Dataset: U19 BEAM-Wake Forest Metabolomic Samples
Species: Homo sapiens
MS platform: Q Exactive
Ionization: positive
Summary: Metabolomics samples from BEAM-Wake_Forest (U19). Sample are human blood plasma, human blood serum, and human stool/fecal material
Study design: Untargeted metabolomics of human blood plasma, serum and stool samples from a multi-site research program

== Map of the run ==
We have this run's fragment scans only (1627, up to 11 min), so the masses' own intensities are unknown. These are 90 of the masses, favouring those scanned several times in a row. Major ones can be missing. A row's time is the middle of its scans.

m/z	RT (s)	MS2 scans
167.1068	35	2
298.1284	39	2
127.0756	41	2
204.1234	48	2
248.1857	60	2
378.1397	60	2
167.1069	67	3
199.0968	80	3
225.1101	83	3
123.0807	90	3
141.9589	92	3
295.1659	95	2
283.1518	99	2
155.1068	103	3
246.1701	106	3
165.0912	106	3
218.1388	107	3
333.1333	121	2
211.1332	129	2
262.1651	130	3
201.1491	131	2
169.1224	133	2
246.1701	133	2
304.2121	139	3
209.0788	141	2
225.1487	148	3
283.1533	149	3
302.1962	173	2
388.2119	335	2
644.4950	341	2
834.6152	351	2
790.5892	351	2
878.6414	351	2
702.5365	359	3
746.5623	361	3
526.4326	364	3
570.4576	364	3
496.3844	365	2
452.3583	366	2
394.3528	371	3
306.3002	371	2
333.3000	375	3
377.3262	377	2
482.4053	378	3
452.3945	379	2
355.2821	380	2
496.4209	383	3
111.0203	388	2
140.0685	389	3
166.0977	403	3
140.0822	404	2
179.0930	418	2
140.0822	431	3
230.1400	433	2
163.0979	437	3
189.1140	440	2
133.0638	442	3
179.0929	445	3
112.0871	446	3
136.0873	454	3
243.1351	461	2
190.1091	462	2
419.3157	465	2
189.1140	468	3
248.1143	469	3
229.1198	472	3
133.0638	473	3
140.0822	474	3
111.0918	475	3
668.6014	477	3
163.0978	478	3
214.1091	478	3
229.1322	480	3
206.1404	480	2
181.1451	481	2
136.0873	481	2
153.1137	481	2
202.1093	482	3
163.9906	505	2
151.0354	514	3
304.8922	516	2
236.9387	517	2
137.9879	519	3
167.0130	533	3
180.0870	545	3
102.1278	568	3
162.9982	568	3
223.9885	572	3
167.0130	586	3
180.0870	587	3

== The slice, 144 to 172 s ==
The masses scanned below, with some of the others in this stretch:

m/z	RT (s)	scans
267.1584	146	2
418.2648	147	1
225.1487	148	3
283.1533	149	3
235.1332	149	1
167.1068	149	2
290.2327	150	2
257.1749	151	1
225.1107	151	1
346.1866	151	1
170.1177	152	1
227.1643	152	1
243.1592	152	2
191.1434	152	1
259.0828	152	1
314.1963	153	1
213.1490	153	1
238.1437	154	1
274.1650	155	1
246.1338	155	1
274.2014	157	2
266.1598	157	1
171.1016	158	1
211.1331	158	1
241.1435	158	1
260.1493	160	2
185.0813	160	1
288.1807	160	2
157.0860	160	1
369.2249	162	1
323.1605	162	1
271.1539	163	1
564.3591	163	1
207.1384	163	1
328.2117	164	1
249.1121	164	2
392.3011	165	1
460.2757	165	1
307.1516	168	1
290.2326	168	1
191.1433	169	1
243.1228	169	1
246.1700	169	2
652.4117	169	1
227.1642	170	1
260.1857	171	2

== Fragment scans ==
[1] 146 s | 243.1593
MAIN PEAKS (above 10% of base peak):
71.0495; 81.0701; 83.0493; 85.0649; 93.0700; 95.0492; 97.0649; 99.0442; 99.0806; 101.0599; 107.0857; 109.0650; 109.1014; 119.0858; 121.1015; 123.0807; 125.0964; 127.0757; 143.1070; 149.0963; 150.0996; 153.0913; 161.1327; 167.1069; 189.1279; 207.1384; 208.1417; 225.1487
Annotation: Composition C13H23O4+; not identified further.
Peak assignments:
- 71.0495 = C4H7O+
- 81.0701 = C6H9+
- 83.0493 = C5H7O+
- 85.0649 = C5H9O+
- 93.0700 = C7H9+
- 95.0492 = C6H7O+
- 97.0649 = C6H9O+
- 99.0442 = C5H7O2+
- 99.0806 = C6H11O+
- 101.0599 = C5H9O2+
- 107.0857 = C8H11+
- 109.0650 = C7H9O+
- 109.1014 = C8H13+
- 119.0858 = C9H11+
- 121.1015 = C9H13+
- 123.0807 = C8H11O+
- 125.0964 = C8H13O+
- 127.0757 = C7H11O2+
- 143.1070 = C8H15O2+
- 149.0963 = C10H13O+
- 153.0913 = C9H13O2+
- 161.1327 = C12H17+
- 167.1069 = C10H15O2+
- 189.1279 = C13H17O+
- 207.1384 = C13H19O2+
- 225.1487 = C13H21O3+

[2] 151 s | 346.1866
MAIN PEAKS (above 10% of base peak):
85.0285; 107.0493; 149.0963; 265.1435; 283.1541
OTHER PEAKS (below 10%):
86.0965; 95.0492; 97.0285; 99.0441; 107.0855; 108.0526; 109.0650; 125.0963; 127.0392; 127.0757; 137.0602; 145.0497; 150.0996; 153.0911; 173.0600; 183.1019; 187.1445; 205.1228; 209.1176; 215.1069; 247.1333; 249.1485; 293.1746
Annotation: Likely formula C16H24O7 ([M+NH4]+, ion C16H28NO7+).
Peak assignments:
- 85.0285 = C4H5O2+
- 97.0285 = C5H5O2+
- 99.0441 = C5H7O2+
- 107.0493 = C7H7O+
- 127.0392 = C6H7O3+
- 137.0602 = C8H9O2+
- 145.0497 = C6H9O4+
- 149.0963 = C10H13O+
- 173.0600 = C11H9O2+
- 183.1019 = C10H15O3+
- 215.1069 = C14H15O2+
- 265.1435 = C15H21O4+
- 283.1541 = C15H23O5+
Chance of each structure for C16H24O7 [M+NH4]+:
- Rhododendrin, CC(CCc1ccc(O)cc1)OC1OC(CO)C(O)C(O)C1O (0.42)
- CC(O)CCc1ccc(OC2OC(CO)C(O)C(O)C2O)cc1 (0.19)
- CC(CCc1ccc(O)cc1)OC1C(O)C(O)OC(CO)C1O (0.03)
- none of these (0.36)

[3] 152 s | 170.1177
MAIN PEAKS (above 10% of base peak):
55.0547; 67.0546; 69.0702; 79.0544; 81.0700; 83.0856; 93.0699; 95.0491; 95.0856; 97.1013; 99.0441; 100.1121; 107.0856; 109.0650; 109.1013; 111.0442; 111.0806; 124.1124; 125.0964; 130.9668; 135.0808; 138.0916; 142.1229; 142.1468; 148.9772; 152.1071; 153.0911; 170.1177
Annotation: Composition C9H16NO2+; not identified further.
Peak assignments:
- 55.0547 = C4H7+
- 67.0546 = C5H7+
- 69.0702 = C5H9+
- 79.0544 = C6H7+
- 81.0700 = C6H9+
- 83.0856 = C6H11+
- 93.0699 = C7H9+
- 95.0491 = C6H7O+
- 95.0856 = C7H11+
- 97.1013 = C7H13+
- 99.0441 = C5H7O2+
- 100.1121 = C6H14N+
- 107.0856 = C8H11+
- 109.0650 = C7H9O+
- 109.1013 = C8H13+
- 111.0442 = C6H7O2+
- 111.0806 = C7H11O+
- 124.1124 = C8H14N+
- 125.0964 = C8H13O+
- 135.0808 = C9H11O+
- 138.0916 = C8H12NO+
- 142.1229 = C8H16NO+
- 152.1071 = C9H14NO+
- 153.0911 = C9H13O2+
- 170.1177 = C9H16NO2+ (precursor)
Chance of each structure for C9H17NO3 [M+H-H2O]+:
- 9-amino-9-oxononanoic acid, NC(=O)CCCCCCCC(=O)O (0.10)
- none of these (0.90)

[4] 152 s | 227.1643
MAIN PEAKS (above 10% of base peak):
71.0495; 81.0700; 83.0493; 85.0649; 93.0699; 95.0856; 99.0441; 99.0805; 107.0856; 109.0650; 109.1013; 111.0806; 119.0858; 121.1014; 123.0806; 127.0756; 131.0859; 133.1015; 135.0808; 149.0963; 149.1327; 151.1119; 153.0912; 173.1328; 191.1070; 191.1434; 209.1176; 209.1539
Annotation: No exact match. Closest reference: 7-methylidene-10-oxo-4-propan-2-ylundec-5-enoic acid, C=C(C=CC(CCC(=O)O)C(C)C)CCC(C)=O ([M+H]+ 253.1798), shifted by -26.0157 (-C2H2). That gives C13H22O3 ([M+H]+). The scaffold is a hypothesis.
Peak assignments:
- 71.0495 = C4H7O+
- 81.0700 = C6H9+
- 83.0493 = C5H7O+
- 85.0649 = C5H9O+
- 93.0699 = C7H9+
- 95.0856 = C7H11+
- 99.0441 = C5H7O2+
- 107.0856 = C8H11+
- 109.0650 = C7H9O+
- 109.1013 = C8H13+
- 111.0806 = C7H11O+
- 119.0858 = C9H11+
- 121.1014 = C9H13+
- 123.0806 = C8H11O+
- 127.0756 = C7H11O2+
- 131.0859 = C10H11+
- 133.1015 = C10H13+
- 149.0963 = C10H13O+
- 149.1327 = C11H17+
- 151.1119 = C10H15O+
- 153.0912 = C9H13O2+
- 173.1328 = C13H17+
- 191.1434 = C13H19O+
- 209.1539 = C13H21O2+

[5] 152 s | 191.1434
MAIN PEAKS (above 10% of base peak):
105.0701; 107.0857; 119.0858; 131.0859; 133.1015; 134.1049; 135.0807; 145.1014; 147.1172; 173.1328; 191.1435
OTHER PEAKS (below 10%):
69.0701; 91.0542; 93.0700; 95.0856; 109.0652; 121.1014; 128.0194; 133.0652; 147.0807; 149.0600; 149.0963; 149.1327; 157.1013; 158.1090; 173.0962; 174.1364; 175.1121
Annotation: Comes out with scan 4, and together they fit one molecule, C13H22O3, as [M+H]+ there and [M+H-2H2O]+ here. That would make the ion C13H19O+.
Peak assignments:
- 69.0701 = C5H9+
- 91.0542 = C7H7+
- 93.0700 = C7H9+
- 95.0856 = C7H11+
- 105.0701 = C8H9+
- 107.0857 = C8H11+
- 109.0652 = C7H9O+
- 119.0858 = C9H11+
- 121.1014 = C9H13+
- 131.0859 = C10H11+
- 133.0652 = C9H9O+
- 133.1015 = C10H13+
- 135.0807 = C9H11O+
- 145.1014 = C11H13+
- 147.0807 = C10H11O+
- 147.1172 = C11H15+
- 149.0963 = C10H13O+
- 149.1327 = C11H17+
- 157.1013 = C12H13+
- 173.1328 = C13H17+
- 175.1121 = C12H15O+
- 191.1435 = C13H19O+ (precursor)

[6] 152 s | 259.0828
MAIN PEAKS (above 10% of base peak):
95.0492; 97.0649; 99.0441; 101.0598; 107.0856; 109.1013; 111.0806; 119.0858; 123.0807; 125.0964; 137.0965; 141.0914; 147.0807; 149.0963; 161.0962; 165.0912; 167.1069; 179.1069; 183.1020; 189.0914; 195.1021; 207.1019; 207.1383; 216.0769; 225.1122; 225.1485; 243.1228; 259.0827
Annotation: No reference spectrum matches. No formula scored well. Mass differences fit HNCO to 216.0769. Small ions: 149.0963 C10H13O+, 141.0914 C8H13O2+, 137.0965 C9H13O+, 125.0964 C8H13O+, 123.0807 C8H11O+, 119.0858 C9H11+, 111.0806 C7H11O+, 109.1013 C8H13+, 107.0856 C8H11+, 101.0598 C5H9O2+, 99.0441 C5H7O2+, 97.0649 C6H9O+, 95.0492 C6H7O+.

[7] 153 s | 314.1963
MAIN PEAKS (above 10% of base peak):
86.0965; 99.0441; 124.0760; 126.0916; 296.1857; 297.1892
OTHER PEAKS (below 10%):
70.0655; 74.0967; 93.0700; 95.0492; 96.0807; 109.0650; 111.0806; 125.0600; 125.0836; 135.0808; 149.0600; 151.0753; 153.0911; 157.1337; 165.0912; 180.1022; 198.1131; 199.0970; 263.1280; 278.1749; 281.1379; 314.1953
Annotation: Composition C16H28NO5+; not identified further.
Peak assignments:
- 70.0655 = C4H8N+
- 74.0967 = C4H12N+
- 86.0965 = C5H12N+
- 93.0700 = C7H9+
- 95.0492 = C6H7O+
- 96.0807 = C6H10N+
- 99.0441 = C5H7O2+
- 109.0650 = C7H9O+
- 111.0806 = C7H11O+
- 124.0760 = C7H10NO+
- 125.0600 = C7H9O2+
- 126.0916 = C7H12NO+
- 135.0808 = C9H11O+
- 149.0600 = C9H9O2+
- 151.0753 = C9H11O2+
- 153.0911 = C9H13O2+
- 165.0912 = C10H13O2+
- 180.1022 = C10H14NO2+
- 198.1131 = C10H16NO3+
- 199.0970 = C10H15O4+
- 278.1749 = C16H24NO3+
- 296.1857 = C16H26NO4+
- 314.1953 = C16H28NO5+ (precursor)

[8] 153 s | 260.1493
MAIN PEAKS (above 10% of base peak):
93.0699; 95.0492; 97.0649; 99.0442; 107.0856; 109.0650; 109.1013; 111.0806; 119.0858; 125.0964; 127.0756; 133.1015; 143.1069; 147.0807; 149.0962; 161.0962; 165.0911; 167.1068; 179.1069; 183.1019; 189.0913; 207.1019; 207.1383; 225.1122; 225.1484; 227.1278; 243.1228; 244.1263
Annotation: Composition C12H22NO5+; not identified further.
Peak assignments:
- 93.0699 = C7H9+
- 95.0492 = C6H7O+
- 97.0649 = C6H9O+
- 99.0442 = C5H7O2+
- 107.0856 = C8H11+
- 109.0650 = C7H9O+
- 109.1013 = C8H13+
- 111.0806 = C7H11O+
- 119.0858 = C9H11+
- 125.0964 = C8H13O+
- 127.0756 = C7H11O2+
- 133.1015 = C10H13+
- 143.1069 = C8H15O2+
- 147.0807 = C10H11O+
- 149.0962 = C10H13O+
- 161.0962 = C11H13O+
- 165.0911 = C10H13O2+
- 167.1068 = C10H15O2+
- 179.1069 = C11H15O2+
- 183.1019 = C10H15O3+
- 189.0913 = C12H13O2+
- 207.1019 = C12H15O3+
- 225.1122 = C12H17O4+
- 243.1228 = C12H19O5+

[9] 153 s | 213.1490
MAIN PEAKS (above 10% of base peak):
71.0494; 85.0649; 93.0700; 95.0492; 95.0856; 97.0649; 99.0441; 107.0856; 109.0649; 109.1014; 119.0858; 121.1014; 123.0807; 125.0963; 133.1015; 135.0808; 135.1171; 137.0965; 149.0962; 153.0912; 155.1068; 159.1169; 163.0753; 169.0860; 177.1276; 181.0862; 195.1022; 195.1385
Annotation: Composition C12H21O3+; not identified further.
Peak assignments:
- 71.0494 = C4H7O+
- 85.0649 = C5H9O+
- 93.0700 = C7H9+
- 95.0492 = C6H7O+
- 95.0856 = C7H11+
- 97.0649 = C6H9O+
- 99.0441 = C5H7O2+
- 107.0856 = C8H11+
- 109.0649 = C7H9O+
- 109.1014 = C8H13+
- 119.0858 = C9H11+
- 121.1014 = C9H13+
- 123.0807 = C8H11O+
- 125.0963 = C8H13O+
- 133.1015 = C10H13+
- 135.0808 = C9H11O+
- 135.1171 = C10H15+
- 137.0965 = C9H13O+
- 149.0962 = C10H13O+
- 153.0912 = C9H13O2+
- 155.1068 = C9H15O2+
- 159.1169 = C12H15+
- 169.0860 = C9H13O3+
- 177.1276 = C12H17O+
- 195.1385 = C12H19O2+

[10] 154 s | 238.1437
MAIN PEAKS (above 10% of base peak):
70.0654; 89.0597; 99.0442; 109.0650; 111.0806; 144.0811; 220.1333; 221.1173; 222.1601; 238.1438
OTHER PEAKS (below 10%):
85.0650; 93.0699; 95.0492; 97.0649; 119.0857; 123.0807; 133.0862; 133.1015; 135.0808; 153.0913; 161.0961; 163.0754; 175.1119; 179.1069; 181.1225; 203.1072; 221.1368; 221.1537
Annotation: Composition C13H20NO3+; not identified further.
Peak assignments:
- 70.0654 = C4H8N+
- 85.0650 = C5H9O+
- 93.0699 = C7H9+
- 95.0492 = C6H7O+
- 97.0649 = C6H9O+
- 99.0442 = C5H7O2+
- 109.0650 = C7H9O+
- 111.0806 = C7H11O+
- 119.0857 = C9H11+
- 123.0807 = C8H11O+
- 133.1015 = C10H13+
- 135.0808 = C9H11O+
- 144.0811 = C10H10N+
- 153.0913 = C9H13O2+
- 161.0961 = C11H13O+
- 163.0754 = C10H11O2+
- 175.1119 = C12H15O+
- 179.1069 = C11H15O2+
- 181.1225 = C11H17O2+
- 203.1072 = C13H15O2+
- 220.1333 = C13H18NO2+
- 221.1173 = C13H17O3+
- 238.1438 = C13H20NO3+ (precursor)

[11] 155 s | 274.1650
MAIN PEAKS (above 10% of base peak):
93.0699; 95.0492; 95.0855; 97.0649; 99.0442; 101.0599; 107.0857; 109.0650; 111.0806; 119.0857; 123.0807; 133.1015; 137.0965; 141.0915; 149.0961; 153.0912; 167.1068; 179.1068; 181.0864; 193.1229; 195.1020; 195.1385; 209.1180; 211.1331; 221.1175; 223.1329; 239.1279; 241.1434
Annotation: Composition C13H24NO5+; not identified further.
Peak assignments:
- 93.0699 = C7H9+
- 95.0492 = C6H7O+
- 95.0855 = C7H11+
- 97.0649 = C6H9O+
- 99.0442 = C5H7O2+
- 101.0599 = C5H9O2+
- 107.0857 = C8H11+
- 109.0650 = C7H9O+
- 111.0806 = C7H11O+
- 119.0857 = C9H11+
- 123.0807 = C8H11O+
- 133.1015 = C10H13+
- 137.0965 = C9H13O+
- 141.0915 = C8H13O2+
- 149.0961 = C10H13O+
- 153.0912 = C9H13O2+
- 167.1068 = C10H15O2+
- 179.1068 = C11H15O2+
- 181.0864 = C10H13O3+
- 193.1229 = C12H17O2+
- 195.1020 = C11H15O3+
- 195.1385 = C12H19O2+
- 209.1180 = C12H17O3+
- 211.1331 = C12H19O3+
- 221.1175 = C13H17O3+
- 239.1279 = C13H19O4+

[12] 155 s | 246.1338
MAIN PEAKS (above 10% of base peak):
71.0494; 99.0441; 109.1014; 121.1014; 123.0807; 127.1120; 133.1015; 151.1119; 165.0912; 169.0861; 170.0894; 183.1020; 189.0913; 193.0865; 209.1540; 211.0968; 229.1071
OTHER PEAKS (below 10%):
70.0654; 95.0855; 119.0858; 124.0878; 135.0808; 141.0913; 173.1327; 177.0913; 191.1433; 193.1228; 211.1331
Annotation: Likely formula C11H16O5 ([M+NH4]+, ion C11H20NO5+).
Peak assignments:
- 71.0494 = C4H7O+
- 95.0855 = C7H11+
- 99.0441 = C5H7O2+
- 109.1014 = C8H13+
- 119.0858 = C9H11+
- 121.1014 = C9H13+
- 123.0807 = C8H11O+
- 127.1120 = C8H15O+
- 133.1015 = C10H13+
- 135.0808 = C9H11O+
- 141.0913 = C8H13O2+
- 151.1119 = C10H15O+
- 165.0912 = C10H13O2+
- 169.0861 = C9H13O3+
- 183.1020 = C10H15O3+
- 193.0865 = C11H13O3+
- 211.0968 = C11H15O4+
- 229.1071 = C11H17O5+

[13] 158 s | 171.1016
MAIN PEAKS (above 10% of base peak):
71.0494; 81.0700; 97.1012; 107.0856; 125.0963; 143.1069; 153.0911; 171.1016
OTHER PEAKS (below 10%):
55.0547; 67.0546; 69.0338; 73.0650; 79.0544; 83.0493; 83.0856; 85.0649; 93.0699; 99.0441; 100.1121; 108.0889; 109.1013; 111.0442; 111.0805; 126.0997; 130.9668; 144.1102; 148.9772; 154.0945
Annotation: Composition C9H15O3+; not identified further.
Peak assignments:
- 55.0547 = C4H7+
- 71.0494 = C4H7O+
- 81.0700 = C6H9+
- 83.0856 = C6H11+
- 85.0649 = C5H9O+
- 97.1012 = C7H13+
- 107.0856 = C8H11+
- 109.1013 = C8H13+
- 111.0442 = C6H7O2+
- 125.0963 = C8H13O+
- 143.1069 = C8H15O2+
- 153.0911 = C9H13O2+
- 171.1016 = C9H15O3+ (precursor)

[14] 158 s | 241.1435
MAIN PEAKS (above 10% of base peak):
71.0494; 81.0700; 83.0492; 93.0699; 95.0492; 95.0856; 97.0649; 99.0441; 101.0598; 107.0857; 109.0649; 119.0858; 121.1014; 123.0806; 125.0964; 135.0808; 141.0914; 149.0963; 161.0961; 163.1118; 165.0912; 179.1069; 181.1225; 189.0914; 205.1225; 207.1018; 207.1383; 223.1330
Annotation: Ion formula probably C13H21O4+.
Peak assignments:
- 71.0494 = C4H7O+
- 81.0700 = C6H9+
- 83.0492 = C5H7O+
- 93.0699 = C7H9+
- 95.0492 = C6H7O+
- 95.0856 = C7H11+
- 97.0649 = C6H9O+
- 99.0441 = C5H7O2+
- 101.0598 = C5H9O2+
- 107.0857 = C8H11+
- 109.0649 = C7H9O+
- 119.0858 = C9H11+
- 121.1014 = C9H13+
- 123.0806 = C8H11O+
- 125.0964 = C8H13O+
- 135.0808 = C9H11O+
- 141.0914 = C8H13O2+
- 149.0963 = C10H13O+
- 161.0961 = C11H13O+
- 163.1118 = C11H15O+
- 165.0912 = C10H13O2+
- 179.1069 = C11H15O2+
- 181.1225 = C11H17O2+
- 189.0914 = C12H13O2+
- 205.1225 = C13H17O2+
- 207.1018 = C12H15O3+
- 223.1330 = C13H19O3+

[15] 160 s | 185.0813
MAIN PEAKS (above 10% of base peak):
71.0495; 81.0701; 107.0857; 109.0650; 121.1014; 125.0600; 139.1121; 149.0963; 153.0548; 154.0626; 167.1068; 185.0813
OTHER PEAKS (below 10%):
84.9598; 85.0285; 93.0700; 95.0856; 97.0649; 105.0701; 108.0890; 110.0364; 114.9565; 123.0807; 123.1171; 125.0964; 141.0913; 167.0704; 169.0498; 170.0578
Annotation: Likely formula C9H12O4 ([M+H]+, ion C9H13O4+).
Peak assignments:
- 71.0495 = C4H7O+
- 81.0701 = C6H9+
- 85.0285 = C4H5O2+
- 93.0700 = C7H9+
- 95.0856 = C7H11+
- 97.0649 = C6H9O+
- 105.0701 = C8H9+
- 107.0857 = C8H11+
- 109.0650 = C7H9O+
- 123.0807 = C8H11O+
- 125.0600 = C7H9O2+
- 141.0913 = C8H13O2+
- 153.0548 = C8H9O3+
- 154.0626 = C8H10O3+•
- 167.0704 = C9H11O3+
- 169.0498 = C8H9O4+
- 185.0813 = C9H13O4+ (precursor)
Chance of each structure for C9H12O4 [M+H]+:
- 2,4,5-trimethoxyphenol, COc1cc(OC)c(OC)cc1O (0.20)
- 3,4,5-Trimethoxyphenol, COc1cc(O)cc(OC)c1OC (0.08)
- none of these (0.72)

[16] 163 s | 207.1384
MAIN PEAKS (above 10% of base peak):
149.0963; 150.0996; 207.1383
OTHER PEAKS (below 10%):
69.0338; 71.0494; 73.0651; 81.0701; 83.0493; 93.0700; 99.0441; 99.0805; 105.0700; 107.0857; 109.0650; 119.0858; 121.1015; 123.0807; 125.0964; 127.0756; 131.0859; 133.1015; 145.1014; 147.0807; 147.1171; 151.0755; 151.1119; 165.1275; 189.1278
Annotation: Composition C13H19O2+; not identified further.
Peak assignments:
- 73.0651 = C4H9O+
- 83.0493 = C5H7O+
- 93.0700 = C7H9+
- 99.0441 = C5H7O2+
- 99.0805 = C6H11O+
- 105.0700 = C8H9+
- 107.0857 = C8H11+
- 109.0650 = C7H9O+
- 121.1015 = C9H13+
- 123.0807 = C8H11O+
- 131.0859 = C10H11+
- 133.1015 = C10H13+
- 147.1171 = C11H15+
- 149.0963 = C10H13O+
- 151.1119 = C10H15O+
- 189.1278 = C13H17O+
- 207.1383 = C13H19O2+ (precursor)

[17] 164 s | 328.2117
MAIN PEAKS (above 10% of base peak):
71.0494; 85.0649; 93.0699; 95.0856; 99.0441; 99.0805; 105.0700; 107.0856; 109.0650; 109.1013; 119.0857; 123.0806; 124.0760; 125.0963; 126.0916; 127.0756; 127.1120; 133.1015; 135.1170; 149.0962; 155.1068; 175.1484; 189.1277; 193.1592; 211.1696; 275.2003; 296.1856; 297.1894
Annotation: Composition C17H30NO5+; not identified further.
Peak assignments:
- 71.0494 = C4H7O+
- 85.0649 = C5H9O+
- 93.0699 = C7H9+
- 95.0856 = C7H11+
- 99.0441 = C5H7O2+
- 99.0805 = C6H11O+
- 105.0700 = C8H9+
- 107.0856 = C8H11+
- 109.0650 = C7H9O+
- 109.1013 = C8H13+
- 119.0857 = C9H11+
- 123.0806 = C8H11O+
- 124.0760 = C7H10NO+
- 125.0963 = C8H13O+
- 126.0916 = C7H12NO+
- 127.0756 = C7H11O2+
- 127.1120 = C8H15O+
- 133.1015 = C10H13+
- 135.1170 = C10H15+
- 149.0962 = C10H13O+
- 155.1068 = C9H15O2+
- 175.1484 = C13H19+
- 193.1592 = C13H21O+
- 211.1696 = C13H23O2+
- 296.1856 = C16H26NO4+

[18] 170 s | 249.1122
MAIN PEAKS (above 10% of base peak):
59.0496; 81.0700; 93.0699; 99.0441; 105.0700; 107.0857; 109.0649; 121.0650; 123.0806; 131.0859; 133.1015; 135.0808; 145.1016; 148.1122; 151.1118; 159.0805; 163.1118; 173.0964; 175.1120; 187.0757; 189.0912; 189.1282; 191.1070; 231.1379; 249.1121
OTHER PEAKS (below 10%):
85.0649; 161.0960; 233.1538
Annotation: Composition C14H17O4+; not identified further.
Peak assignments:
- 59.0496 = C3H7O+
- 81.0700 = C6H9+
- 85.0649 = C5H9O+
- 93.0699 = C7H9+
- 99.0441 = C5H7O2+
- 105.0700 = C8H9+
- 107.0857 = C8H11+
- 109.0649 = C7H9O+
- 121.0650 = C8H9O+
- 123.0806 = C8H11O+
- 131.0859 = C10H11+
- 133.1015 = C10H13+
- 135.0808 = C9H11O+
- 145.1016 = C11H13+
- 151.1118 = C10H15O+
- 159.0805 = C11H11O+
- 161.0960 = C11H13O+
- 163.1118 = C11H15O+
- 173.0964 = C12H13O+
- 175.1120 = C12H15O+
- 187.0757 = C12H11O2+
- 189.0912 = C12H13O2+
- 191.1070 = C12H15O2+
- 249.1121 = C14H17O4+ (precursor)

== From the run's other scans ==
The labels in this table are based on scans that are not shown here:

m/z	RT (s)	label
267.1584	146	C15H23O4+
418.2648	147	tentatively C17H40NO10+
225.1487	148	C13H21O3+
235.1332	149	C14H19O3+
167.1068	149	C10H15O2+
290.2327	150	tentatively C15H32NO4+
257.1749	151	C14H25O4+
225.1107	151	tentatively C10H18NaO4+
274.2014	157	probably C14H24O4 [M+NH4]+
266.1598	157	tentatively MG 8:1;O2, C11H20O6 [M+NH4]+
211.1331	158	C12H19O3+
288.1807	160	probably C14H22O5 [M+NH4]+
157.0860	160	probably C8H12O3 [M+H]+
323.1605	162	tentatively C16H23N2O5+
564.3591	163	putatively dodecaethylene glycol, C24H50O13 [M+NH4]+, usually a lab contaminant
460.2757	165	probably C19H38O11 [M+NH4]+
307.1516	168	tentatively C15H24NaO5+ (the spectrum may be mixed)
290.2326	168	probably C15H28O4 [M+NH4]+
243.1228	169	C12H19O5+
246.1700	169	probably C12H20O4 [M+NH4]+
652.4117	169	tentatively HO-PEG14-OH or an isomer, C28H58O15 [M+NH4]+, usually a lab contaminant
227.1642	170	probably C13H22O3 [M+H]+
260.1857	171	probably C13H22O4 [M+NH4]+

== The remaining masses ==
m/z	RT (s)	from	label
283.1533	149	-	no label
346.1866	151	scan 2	probably C16H24O7 [M+NH4]+
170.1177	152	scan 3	C9H16NO2+
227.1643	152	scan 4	probably C13H22O3 [M+H]+
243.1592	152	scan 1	C13H23O4+
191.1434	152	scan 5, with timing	probably [M+H-2H2O]+ of the molecule that gives 227.1643 (C13H22O3)
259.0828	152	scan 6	no label
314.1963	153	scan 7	C16H28NO5+
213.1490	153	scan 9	C12H21O3+
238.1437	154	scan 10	C13H20NO3+
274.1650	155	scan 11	C13H24NO5+
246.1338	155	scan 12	probably C11H16O5 [M+NH4]+
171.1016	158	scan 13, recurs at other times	C9H15O3+ (perhaps background, or a peak's tail)
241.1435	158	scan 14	tentatively C13H21O4+
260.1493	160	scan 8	C12H22NO5+
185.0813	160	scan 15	probably C9H12O4 [M+H]+
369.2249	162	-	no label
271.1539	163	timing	probably [M+H]+ of the molecule that gives 288.1807 (C14H22O5)
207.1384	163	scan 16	C13H19O2+
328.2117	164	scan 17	C17H30NO5+
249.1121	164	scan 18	C14H17O4+
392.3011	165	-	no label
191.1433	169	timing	probably [M+H-2H2O]+ of the molecule that gives 227.1642 (C13H22O3)

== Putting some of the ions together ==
- At 152 s, 2 masses probably come from one molecule, C13H22O3: 227.1643 [M+H]+ and 191.1434 [M+H-2H2O]+.
- At 160 s, 2 masses probably come from one molecule, C14H22O5: 288.1807 [M+NH4]+ and 271.1539 [M+H]+.
- At 170 s, 2 masses probably come from one molecule, C13H22O3: 227.1642 [M+H]+ and 191.1433 [M+H-2H2O]+.